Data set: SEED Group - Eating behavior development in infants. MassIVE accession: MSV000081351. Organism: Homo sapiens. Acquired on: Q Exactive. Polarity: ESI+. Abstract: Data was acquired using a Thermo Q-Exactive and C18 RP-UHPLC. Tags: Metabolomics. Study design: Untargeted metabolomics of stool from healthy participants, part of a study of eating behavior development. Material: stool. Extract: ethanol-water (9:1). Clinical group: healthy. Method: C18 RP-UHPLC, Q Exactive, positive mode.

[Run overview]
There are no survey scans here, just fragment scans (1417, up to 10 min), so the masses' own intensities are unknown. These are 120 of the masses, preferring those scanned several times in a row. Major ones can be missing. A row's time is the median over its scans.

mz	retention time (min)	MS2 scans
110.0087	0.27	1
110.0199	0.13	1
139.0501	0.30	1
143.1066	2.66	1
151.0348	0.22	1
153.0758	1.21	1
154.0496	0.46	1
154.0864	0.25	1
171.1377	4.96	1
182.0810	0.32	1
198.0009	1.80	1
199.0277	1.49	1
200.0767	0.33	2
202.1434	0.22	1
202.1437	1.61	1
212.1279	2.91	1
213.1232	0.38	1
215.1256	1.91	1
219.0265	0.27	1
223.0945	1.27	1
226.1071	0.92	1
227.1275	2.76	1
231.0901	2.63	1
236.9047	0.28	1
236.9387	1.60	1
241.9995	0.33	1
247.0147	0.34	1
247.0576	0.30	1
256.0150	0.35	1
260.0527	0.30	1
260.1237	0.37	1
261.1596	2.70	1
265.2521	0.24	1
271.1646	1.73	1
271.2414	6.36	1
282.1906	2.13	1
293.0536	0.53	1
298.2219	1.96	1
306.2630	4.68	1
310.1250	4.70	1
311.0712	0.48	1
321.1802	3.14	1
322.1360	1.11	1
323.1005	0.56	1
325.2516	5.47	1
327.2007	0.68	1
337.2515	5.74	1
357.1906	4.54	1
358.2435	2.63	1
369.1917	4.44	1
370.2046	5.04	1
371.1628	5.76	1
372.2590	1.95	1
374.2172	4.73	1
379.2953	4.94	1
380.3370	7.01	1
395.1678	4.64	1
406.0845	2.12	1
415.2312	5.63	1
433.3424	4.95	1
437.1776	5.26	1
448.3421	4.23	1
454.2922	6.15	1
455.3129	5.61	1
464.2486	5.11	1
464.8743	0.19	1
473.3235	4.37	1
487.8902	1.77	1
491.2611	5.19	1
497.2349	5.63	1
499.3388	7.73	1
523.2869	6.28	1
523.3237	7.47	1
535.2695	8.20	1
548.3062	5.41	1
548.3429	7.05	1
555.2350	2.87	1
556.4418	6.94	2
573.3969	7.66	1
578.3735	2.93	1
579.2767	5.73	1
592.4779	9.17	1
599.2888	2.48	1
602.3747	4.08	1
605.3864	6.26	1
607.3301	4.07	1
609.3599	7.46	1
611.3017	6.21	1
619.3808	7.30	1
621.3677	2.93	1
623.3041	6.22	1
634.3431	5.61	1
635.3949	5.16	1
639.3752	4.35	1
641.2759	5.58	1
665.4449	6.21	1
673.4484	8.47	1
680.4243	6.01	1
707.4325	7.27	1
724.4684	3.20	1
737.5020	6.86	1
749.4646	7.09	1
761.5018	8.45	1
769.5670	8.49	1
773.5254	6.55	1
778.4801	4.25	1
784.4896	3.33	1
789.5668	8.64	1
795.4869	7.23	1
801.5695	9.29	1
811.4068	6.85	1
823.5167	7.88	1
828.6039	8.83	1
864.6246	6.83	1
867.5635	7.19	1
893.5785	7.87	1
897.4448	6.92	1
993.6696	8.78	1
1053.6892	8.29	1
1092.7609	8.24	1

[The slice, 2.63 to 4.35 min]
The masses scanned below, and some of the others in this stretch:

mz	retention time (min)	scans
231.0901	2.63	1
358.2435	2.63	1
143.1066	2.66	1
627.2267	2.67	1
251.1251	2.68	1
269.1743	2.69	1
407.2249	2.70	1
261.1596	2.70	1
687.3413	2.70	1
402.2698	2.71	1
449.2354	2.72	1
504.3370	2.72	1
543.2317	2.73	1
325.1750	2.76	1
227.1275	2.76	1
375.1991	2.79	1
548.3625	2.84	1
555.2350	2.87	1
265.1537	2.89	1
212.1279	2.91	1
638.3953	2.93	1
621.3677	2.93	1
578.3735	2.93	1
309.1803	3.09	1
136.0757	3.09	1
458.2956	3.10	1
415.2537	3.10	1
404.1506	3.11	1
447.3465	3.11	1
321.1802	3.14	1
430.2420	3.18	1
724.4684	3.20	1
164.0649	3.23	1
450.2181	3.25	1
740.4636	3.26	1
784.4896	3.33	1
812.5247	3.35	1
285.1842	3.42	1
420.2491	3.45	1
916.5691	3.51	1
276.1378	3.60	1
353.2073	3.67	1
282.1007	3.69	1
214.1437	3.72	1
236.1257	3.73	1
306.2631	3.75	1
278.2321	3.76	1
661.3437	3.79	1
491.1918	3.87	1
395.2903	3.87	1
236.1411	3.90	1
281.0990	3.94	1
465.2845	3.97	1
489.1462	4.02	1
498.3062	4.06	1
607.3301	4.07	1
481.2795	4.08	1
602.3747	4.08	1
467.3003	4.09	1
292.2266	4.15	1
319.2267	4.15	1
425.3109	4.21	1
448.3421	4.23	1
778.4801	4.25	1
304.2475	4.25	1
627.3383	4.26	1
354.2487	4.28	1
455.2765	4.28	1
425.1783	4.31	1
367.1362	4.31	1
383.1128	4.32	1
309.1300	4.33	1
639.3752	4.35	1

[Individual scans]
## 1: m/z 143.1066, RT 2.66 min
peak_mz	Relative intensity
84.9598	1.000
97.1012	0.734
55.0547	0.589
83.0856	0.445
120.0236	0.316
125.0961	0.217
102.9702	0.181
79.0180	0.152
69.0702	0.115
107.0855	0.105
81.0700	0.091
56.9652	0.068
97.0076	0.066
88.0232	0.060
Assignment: Ion formula C8H15O2+; adduct and structure open. May be an in-source fragment.
Fragment ions: 125.0961: C8H13O+ (loss of H2O) | 107.0855: C8H11+ (loss of 2 H2O) | 97.1012: C7H13+ (loss of CH2O2) | 83.0856: C6H11+ (loss of C2H4O2) | 81.0700: C6H9+ (loss of C2H6O2) | 69.0702: C5H9+ (loss of C3H6O2) | 55.0547: C4H7+ (loss of C4H8O2)

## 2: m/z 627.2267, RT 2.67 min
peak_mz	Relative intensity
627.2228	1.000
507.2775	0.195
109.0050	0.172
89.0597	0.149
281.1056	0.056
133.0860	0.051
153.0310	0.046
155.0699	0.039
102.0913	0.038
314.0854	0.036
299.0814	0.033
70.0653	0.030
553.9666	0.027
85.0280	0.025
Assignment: Small ions: 89.0597 C4H9O2+, 85.0280 C4H5O2+, 70.0653 C4H8N+. No confident formula. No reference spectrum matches.

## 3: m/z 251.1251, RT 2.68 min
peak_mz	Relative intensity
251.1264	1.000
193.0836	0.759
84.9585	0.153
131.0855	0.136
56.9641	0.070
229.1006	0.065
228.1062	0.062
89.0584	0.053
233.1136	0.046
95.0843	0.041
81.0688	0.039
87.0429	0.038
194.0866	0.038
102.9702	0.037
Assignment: Ion C12H20NaO4+, likely [M+Na]+ of C12H20O4; structure open.
Fragment ions: 251.1264: C12H20NaO4+ precursor | 233.1136: C12H18NaO3+ (loss of H2O) | 193.0836: C9H14NaO3+ (loss of C3H6O) | 131.0855: C10H11+

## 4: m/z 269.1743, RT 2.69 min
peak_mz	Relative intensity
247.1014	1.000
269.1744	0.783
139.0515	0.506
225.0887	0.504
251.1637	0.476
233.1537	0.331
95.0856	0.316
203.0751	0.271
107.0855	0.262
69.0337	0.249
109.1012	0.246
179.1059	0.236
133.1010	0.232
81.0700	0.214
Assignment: Mass differences fit H2O to 251.1637, 2 H2O to 233.1537. Small ions: 109.1012 C8H13+, 107.0855 C8H11+, 95.0856 C7H11+, 81.0700 C6H9+, 69.0337 C4H5O+. No confident formula. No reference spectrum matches.

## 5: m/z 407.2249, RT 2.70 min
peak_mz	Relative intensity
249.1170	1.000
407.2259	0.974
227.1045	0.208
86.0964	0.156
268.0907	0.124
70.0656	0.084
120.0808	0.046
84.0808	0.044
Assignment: Tentative composition C18H32N4NaO5+. This ion alone may not settle the call.
Fragment ions: 407.2259: C18H32N4NaO5+ precursor | 268.0907: C9H15N3NaO5+ | 249.1170: C6H18N4NaO5+ | 227.1045: C13H16NaO2+ | 120.0808: C8H10N+ | 86.0964: C5H12N+ | 84.0808: C5H10N+ | 70.0656: C4H8N+

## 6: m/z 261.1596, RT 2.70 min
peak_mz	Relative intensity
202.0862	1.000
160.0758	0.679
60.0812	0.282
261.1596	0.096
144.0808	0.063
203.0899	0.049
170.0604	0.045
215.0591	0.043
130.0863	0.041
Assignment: Likely COC(=O)C(Cc1c[nH]c2ccccc12)[N+](C)(C)C (C15H21N2O2, [M]+).
Fragment ions: 261.1596: C15H21N2O2+ precursor | 202.0862: C12H12NO2+ from *C(Cc1c[nH]c2ccccc12)C(=O)OC | 160.0758: C10H10NO+ | 144.0808: C10H10N+ | 130.0863: C6H12NO2+ | 60.0812: C3H10N+ protonated trimethylamine
Structure candidates for C15H21N2O2 [M]+, most likely first: 0.71 COC(=O)C(Cc1c[nH]c2ccccc12)[N+](C)(C)C | 0.29 not listed

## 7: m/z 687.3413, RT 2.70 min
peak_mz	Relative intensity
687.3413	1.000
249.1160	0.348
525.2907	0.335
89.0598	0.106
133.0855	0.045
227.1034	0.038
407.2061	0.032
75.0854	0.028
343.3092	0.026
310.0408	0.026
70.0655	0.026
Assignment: Ion C28H56NaO17+, likely [M+Na]+ of C28H56O17; structure open. This scan alone may not settle the call.
Fragment ions: 687.3413: C28H56NaO17+ precursor | 89.0598: C4H9O2+
Structure candidates for C28H56O17 [M+Na]+, most likely first: 0.13 OCCOCCOCCOCCOCCOCCOCCOCCOCCOCCOCCOC1OC(CO)C(O)C(O)C1O (in silico) | 0.87 not listed

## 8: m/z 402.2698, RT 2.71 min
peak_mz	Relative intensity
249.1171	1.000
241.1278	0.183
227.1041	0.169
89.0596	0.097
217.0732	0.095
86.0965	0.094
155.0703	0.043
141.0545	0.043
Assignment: Ion formula C17H40NO9+; adduct and structure open. This scan alone may not settle the call.

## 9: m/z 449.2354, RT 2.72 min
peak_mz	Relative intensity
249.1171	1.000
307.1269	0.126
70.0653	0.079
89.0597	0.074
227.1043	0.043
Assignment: Tentative composition C19H38NaO10+. This ion alone may not settle the call.

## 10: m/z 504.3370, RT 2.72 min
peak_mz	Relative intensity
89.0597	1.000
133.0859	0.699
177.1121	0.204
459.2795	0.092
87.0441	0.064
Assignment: [M+NH4]+ of C22H46O11; best candidate, uncertain: CCOCCOCCOCCOCCOCCOCCOCCOCCOCCOCCO. Likely class: Organooxygen compounds.
Fragment ions: 459.2795: C20H43O11+ (loss of C2H7N) | 177.1121: C8H17O4+ | 89.0597: C4H9O2+ | 87.0441: C4H7O2+
Structure candidates for C22H46O11 [M+NH4]+, most likely first: 0.64 CCOCCOCCOCCOCCOCCOCCOCCOCCOCCOCCO | 0.03 OCCOCCOCCOCCOCCCCOCCOCCOCCOCCOCCO | 0.33 not listed

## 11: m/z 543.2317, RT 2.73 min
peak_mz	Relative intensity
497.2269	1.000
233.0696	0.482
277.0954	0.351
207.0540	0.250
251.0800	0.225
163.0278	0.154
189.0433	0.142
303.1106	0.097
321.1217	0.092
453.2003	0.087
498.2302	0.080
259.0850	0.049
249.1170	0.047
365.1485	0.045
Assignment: Tentative composition C26H36N2NaO9+. This ion alone may not settle the call.
Fragment ions: 497.2269: C25H34N2NaO7+ (loss of CH2O2) | 365.1485: C19H22N2NaO4+ | 321.1217: C17H18N2NaO3+ | 303.1106: C17H16N2NaO2+ | 277.0954: C15H14N2NaO2+ | 259.0850: C15H12N2NaO+ | 251.0800: C13H12N2NaO2+ | 207.0540: C11H8N2NaO+ | 189.0433: C11H6N2Na+

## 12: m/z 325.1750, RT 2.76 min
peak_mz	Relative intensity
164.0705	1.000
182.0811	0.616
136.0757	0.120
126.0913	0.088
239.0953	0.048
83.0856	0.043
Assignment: Ion formula C16H25N2O5+; adduct and structure open. This scan alone may not settle the call.
Fragment ions: 182.0811: C9H12NO3+ | 164.0705: C9H10NO2+ | 136.0757: C8H10NO+ | 126.0913: C7H12NO+ | 83.0856: C6H11+

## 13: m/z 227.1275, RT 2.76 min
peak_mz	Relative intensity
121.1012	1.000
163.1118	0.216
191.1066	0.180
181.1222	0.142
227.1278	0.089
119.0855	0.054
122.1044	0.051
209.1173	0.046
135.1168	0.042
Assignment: Ion C12H19O4+, likely [M+H]+ of C12H18O4; structure open.
Fragment ions: 227.1278: C12H19O4+ precursor | 209.1173: C12H17O3+ (loss of H2O) | 191.1066: C12H15O2+ (loss of 2 H2O) | 181.1222: C11H17O2+ (loss of CH2O2) | 163.1118: C11H15O+ (loss of CH2O2 + H2O) | 135.1168: C10H15+ (loss of C2H4O4) | 121.1012: C9H13+ | 119.0855: C9H11+
Structure candidates for C12H18O4 [M+H]+, most likely first: 0.15 12-hydroxyjasmonic acid, O=C(O)CC1CCC(=O)C1CC=CCCO | 0.14 5-[4-(5-oxooxolan-2-yl)butyl]oxolan-2-one, O=C1CCC(CCCCC2CCC(=O)O2)O1 | 0.71 not listed

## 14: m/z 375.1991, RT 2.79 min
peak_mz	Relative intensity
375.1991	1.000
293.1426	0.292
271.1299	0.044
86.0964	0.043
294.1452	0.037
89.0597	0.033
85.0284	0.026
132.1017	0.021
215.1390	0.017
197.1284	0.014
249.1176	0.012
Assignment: Small ions: 89.0597 C4H9O2+, 86.0964 C5H12N+, 85.0284 C4H5O2+. No confident formula. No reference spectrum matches.

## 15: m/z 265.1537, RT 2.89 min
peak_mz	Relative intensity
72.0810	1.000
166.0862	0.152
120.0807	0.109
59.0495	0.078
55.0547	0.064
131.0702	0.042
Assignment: [M+H]+ of C14H20N2O3; probably Valylphenylalanine, CC(C)C(N)C(=O)NC(Cc1ccccc1)C(=O)O or a near isomer. Likely class: Carboxylic acids and derivatives.
Fragment ions: 166.0862: C9H12NO2+ (loss of C5H9NO) | 131.0702: C6H11O3+ | 120.0807: C8H10N+ | 72.0810: C4H10N+ | 59.0495: C3H7O+ | 55.0547: C4H7+

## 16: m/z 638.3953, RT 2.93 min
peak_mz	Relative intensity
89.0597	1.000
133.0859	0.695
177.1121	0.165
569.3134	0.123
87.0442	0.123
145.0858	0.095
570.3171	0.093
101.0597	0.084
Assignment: Ion C27H60NO15+, likely [M+NH4]+ of C27H56O15; structure open. Likely class: Glycerolipids.
Fragment ions: 177.1121: C8H17O4+ | 145.0858: C7H13O3+ | 101.0597: C5H9O2+ | 89.0597: C4H9O2+ | 87.0442: C4H7O2+
Structure candidates for C27H56O15 [M+NH4]+, most likely first: 0.11 OCCOCCOCCOCCOCCOCCOCCOCCOCCOCCOCCOCOCCOCCO | 0.10 OCCOCCOCCOCCOCCOCCOCC(O)COCCOCCOCCOCCOCCOCCO (in silico) | 0.79 not listed

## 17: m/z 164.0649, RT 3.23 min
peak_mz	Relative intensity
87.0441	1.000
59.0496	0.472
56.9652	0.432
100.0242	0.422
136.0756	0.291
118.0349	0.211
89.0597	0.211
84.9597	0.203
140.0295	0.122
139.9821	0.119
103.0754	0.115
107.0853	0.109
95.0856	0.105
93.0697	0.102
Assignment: Small ions: 93.0697 C7H9+. No confident formula. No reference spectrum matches.

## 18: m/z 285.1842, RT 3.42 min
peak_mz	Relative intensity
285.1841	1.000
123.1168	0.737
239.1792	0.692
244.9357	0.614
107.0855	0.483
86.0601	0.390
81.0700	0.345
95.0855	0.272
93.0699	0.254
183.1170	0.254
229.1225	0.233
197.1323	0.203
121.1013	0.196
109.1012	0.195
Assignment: Mass differences fit CH2O2 to 239.1792, C4H8 to 229.1225. Small ions: 123.1168 C9H15+, 121.1013 C9H13+, 109.1012 C8H13+, 107.0855 C8H11+, 95.0855 C7H11+, 93.0699 C7H9+, 81.0700 C6H9+. No confident formula. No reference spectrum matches.

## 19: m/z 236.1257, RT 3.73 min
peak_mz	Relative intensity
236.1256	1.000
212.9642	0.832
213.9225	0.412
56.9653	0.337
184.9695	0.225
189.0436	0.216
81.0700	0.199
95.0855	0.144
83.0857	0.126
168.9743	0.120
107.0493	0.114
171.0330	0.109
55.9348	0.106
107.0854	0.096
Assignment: Ion formula C11H19NNaO3+; adduct and structure open. This ion alone may not settle the call. Some main peaks are unassigned, so the spectrum may be mixed.

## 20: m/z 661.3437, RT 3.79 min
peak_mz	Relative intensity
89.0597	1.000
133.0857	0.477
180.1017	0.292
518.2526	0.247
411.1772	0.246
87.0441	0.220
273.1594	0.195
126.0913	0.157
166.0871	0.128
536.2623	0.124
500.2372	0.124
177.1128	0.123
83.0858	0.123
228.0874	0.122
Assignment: Small ions: 166.0871 C9H12NO2+, 89.0597 C4H9O2+, 87.0441 C4H7O2+, 83.0858 C6H11+. No confident formula. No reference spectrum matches.

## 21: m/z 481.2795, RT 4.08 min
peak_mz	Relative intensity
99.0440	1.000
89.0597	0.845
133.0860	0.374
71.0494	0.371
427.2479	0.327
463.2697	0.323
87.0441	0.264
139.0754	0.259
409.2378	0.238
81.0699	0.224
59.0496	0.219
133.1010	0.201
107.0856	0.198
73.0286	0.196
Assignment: Tentative composition C26H41O8+.
Fragment ions: 463.2697: C26H39O7+ (loss of H2O) | 427.2479: C26H35O5+ (loss of 3 H2O) | 409.2378: C26H33O4+ | 139.0754: C8H11O2+ | 107.0856: C8H11+ | 99.0440: C5H7O2+ | 89.0597: C4H9O2+ | 87.0441: C4H7O2+ | 81.0699: C6H9+ | 73.0286: C3H5O2+ | 71.0494: C4H7O+ | 59.0496: C3H7O+

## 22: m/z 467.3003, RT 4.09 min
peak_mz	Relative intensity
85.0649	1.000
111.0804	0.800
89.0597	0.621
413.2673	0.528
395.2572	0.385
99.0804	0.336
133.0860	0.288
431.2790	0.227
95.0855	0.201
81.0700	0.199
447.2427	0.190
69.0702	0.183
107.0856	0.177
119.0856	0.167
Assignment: Ion C26H43O7+, likely [M+H]+ of C26H42O7; structure open.
Fragment ions: 431.2790: C26H39O5+ (loss of 2 H2O) | 413.2673: C26H37O4+ (loss of 3 H2O) | 395.2572: C26H35O3+ | 119.0856: C9H11+ | 111.0804: C7H11O+ | 107.0856: C8H11+ | 99.0804: C6H11O+ | 95.0855: C7H11+ | 85.0649: C5H9O+ | 81.0700: C6H9+ | 69.0702: C5H9+

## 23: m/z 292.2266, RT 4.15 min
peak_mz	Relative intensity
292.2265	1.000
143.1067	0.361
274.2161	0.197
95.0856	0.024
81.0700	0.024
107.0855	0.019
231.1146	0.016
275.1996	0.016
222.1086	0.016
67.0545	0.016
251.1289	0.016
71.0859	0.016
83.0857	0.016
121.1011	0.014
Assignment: Ion formula C18H30NO2+; adduct and structure open.
Fragment ions: 292.2265: C18H30NO2+ precursor | 275.1996: C18H27O2+ (loss of NH3) | 274.2161: C18H28NO+ (loss of H2O) | 143.1067: C8H15O2+ | 121.1011: C9H13+ | 107.0855: C8H11+ | 95.0856: C7H11+ | 83.0857: C6H11+ | 81.0700: C6H9+ | 71.0859: C5H11+ | 67.0545: C5H7+

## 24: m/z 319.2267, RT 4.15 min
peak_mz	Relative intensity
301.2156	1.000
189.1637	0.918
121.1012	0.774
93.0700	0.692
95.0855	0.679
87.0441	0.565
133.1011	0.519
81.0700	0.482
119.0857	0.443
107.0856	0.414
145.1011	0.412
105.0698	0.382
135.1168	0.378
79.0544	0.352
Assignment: Ion formula C20H31O3+; adduct and structure open.
Fragment ions: 301.2156: C20H29O2+ (loss of H2O) | 189.1637: C14H21+ | 145.1011: C11H13+ | 135.1168: C10H15+ | 121.1012: C9H13+ | 119.0857: C9H11+ | 107.0856: C8H11+ | 105.0698: C8H9+ | 95.0855: C7H11+ | 93.0700: C7H9+ | 87.0441: C4H7O2+ | 81.0700: C6H9+ | 79.0544: C6H7+

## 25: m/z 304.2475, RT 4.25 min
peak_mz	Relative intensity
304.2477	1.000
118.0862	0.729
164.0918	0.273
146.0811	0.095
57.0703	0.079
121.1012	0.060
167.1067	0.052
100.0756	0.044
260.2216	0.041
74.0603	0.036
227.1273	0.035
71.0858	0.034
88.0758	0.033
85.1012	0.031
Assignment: Ion C16H34NO4+, likely [M]+ of C16H34NO4; structure open.
Fragment ions: 304.2477: C16H34NO4+ precursor | 260.2216: C14H30NO3+ (loss of C2H4O) | 167.1067: C10H15O2+ | 164.0918: C6H14NO4+ | 146.0811: C6H12NO3+ | 121.1012: C9H13+ | 118.0862: C5H12NO2+ | 100.0756: C5H10NO+ | 88.0758: C4H10NO+ | 85.1012: C6H13+ | 74.0603: C3H8NO+ | 71.0858: C5H11+ | 57.0703: C4H9+
Structure candidates for C16H34NO4 [M]+, most likely first: 0.22 CCCCCCCCCC[N+](CCO)(CCO)CC(=O)O (in silico) | 0.78 not listed

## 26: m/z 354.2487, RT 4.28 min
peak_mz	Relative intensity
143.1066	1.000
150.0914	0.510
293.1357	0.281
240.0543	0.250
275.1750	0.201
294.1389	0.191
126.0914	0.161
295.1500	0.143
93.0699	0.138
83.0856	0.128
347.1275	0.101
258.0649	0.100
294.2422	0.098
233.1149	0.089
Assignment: Ion formula C16H36NO7+; adduct and structure open.
Fragment ions: 150.0914: C9H12NO+ | 143.1066: C8H15O2+ | 93.0699: C7H9+ | 83.0856: C6H11+

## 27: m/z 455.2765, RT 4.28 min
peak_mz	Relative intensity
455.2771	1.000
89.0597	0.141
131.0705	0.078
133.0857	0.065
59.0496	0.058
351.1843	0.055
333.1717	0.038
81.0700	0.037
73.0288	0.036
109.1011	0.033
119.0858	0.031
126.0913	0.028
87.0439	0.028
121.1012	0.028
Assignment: Ion formula C26H40NaO5+; adduct and structure open. This ion alone may not settle the call.
Fragment ions: 455.2771: C26H40NaO5+ precursor | 131.0705: C6H11O3+ | 121.1012: C9H13+ | 119.0858: C9H11+ | 109.1011: C8H13+ | 87.0439: C4H7O2+ | 81.0700: C6H9+ | 73.0288: C3H5O2+ | 59.0496: C3H7O+

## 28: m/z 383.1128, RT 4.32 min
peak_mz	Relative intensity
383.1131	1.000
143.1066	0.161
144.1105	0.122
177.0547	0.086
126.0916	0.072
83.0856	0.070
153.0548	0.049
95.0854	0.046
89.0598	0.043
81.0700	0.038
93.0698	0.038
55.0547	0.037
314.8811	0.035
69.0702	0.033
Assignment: Small ions: 153.0548 C8H9O3+, 126.0916 C7H12NO+, 95.0854 C7H11+, 93.0698 C7H9+, 89.0598 C4H9O2+, 83.0856 C6H11+, 81.0700 C6H9+, 69.0702 C5H9+, 55.0547 C4H7+. No confident formula. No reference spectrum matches.

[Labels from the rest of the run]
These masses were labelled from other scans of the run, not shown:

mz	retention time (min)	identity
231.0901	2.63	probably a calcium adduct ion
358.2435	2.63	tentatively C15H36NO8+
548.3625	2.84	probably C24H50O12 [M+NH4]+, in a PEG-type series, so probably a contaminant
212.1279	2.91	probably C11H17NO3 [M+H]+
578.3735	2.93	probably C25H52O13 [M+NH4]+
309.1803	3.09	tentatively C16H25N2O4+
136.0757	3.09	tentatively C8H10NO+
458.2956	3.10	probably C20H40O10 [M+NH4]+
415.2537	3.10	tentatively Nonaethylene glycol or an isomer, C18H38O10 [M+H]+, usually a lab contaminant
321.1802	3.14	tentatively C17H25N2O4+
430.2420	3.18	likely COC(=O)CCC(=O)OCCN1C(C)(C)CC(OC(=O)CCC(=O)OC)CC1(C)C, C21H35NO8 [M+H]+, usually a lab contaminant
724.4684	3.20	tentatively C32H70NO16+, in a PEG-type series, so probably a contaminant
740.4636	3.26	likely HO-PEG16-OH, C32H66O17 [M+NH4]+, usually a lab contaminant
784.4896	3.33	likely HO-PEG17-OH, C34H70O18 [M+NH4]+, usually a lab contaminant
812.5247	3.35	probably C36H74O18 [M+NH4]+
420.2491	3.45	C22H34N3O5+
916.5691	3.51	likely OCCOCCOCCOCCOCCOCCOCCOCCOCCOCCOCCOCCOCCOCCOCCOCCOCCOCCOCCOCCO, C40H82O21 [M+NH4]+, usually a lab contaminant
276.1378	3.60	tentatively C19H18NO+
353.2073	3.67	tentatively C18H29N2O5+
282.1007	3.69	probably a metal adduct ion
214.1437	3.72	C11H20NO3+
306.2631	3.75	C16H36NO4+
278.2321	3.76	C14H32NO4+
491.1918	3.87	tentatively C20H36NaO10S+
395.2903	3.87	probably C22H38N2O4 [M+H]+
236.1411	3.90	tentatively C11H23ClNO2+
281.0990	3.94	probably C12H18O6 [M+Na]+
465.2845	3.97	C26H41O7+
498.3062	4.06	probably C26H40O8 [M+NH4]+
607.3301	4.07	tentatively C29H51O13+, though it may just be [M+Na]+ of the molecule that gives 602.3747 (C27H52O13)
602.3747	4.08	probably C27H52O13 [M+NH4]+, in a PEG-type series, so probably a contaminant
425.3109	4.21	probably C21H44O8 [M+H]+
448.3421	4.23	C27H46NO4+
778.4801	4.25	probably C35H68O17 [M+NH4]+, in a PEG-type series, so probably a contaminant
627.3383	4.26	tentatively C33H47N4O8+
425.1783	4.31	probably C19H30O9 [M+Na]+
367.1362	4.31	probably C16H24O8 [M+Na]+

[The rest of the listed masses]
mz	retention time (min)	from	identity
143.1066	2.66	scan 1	C8H15O2+
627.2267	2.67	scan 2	unknown
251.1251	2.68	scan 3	probably C12H20O4 [M+Na]+
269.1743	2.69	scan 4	unknown
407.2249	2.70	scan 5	tentatively C18H32N4NaO5+
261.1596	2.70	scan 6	likely COC(=O)C(Cc1c[nH]c2ccccc12)[N+](C)(C)C, C15H21N2O2 [M]+
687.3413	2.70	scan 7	probably C28H56O17 [M+Na]+, in a PEG-type series, so probably a contaminant
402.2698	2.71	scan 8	probably C17H40NO9+
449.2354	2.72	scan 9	tentatively C19H38NaO10+
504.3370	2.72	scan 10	tentatively CCOCCOCCOCCOCCOCCOCCOCCOCCOCCOCCO, C22H46O11 [M+NH4]+, usually a lab contaminant
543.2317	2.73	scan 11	tentatively C26H36N2NaO9+
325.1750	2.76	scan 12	probably C16H25N2O5+
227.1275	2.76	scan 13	probably C12H18O4 [M+H]+
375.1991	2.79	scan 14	unknown
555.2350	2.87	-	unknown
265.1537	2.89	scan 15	likely Valylphenylalanine or an isomer, C14H20N2O3 [M+H]+
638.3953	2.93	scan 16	probably C27H56O15 [M+NH4]+, in a PEG-type series, so probably a contaminant
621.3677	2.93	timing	probably [M+H]+ of the molecule that gives 638.3953 (C27H56O15), in a PEG-type series, so probably a contaminant
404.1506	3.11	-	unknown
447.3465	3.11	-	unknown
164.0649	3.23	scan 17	unknown
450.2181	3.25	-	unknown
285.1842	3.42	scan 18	unknown
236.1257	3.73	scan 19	probably C11H19NNaO3+ (the spectrum may be mixed)
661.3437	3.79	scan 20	unknown
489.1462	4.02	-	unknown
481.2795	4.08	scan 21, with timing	probably [M+H]+ of the molecule that gives 498.3062 (C26H40O8)
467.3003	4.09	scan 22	probably C26H42O7 [M+H]+
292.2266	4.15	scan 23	C18H30NO2+
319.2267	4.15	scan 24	C20H31O3+
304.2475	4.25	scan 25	probably C16H34NO4 [M]+
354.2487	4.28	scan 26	C16H36NO7+
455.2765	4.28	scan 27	probably C26H40NaO5+
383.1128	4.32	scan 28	unknown
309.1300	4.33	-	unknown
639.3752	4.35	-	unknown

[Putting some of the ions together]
- At 2.93 min, 2 masses probably come from one molecule, C27H56O15, in a PEG-type series, so probably a contaminant: 638.3953 [M+NH4]+ and 621.3677 [M+H]+.
- At 4.06 min, 2 masses probably come from one molecule, C26H40O8: 498.3062 [M+NH4]+ and 481.2795 [M+H]+.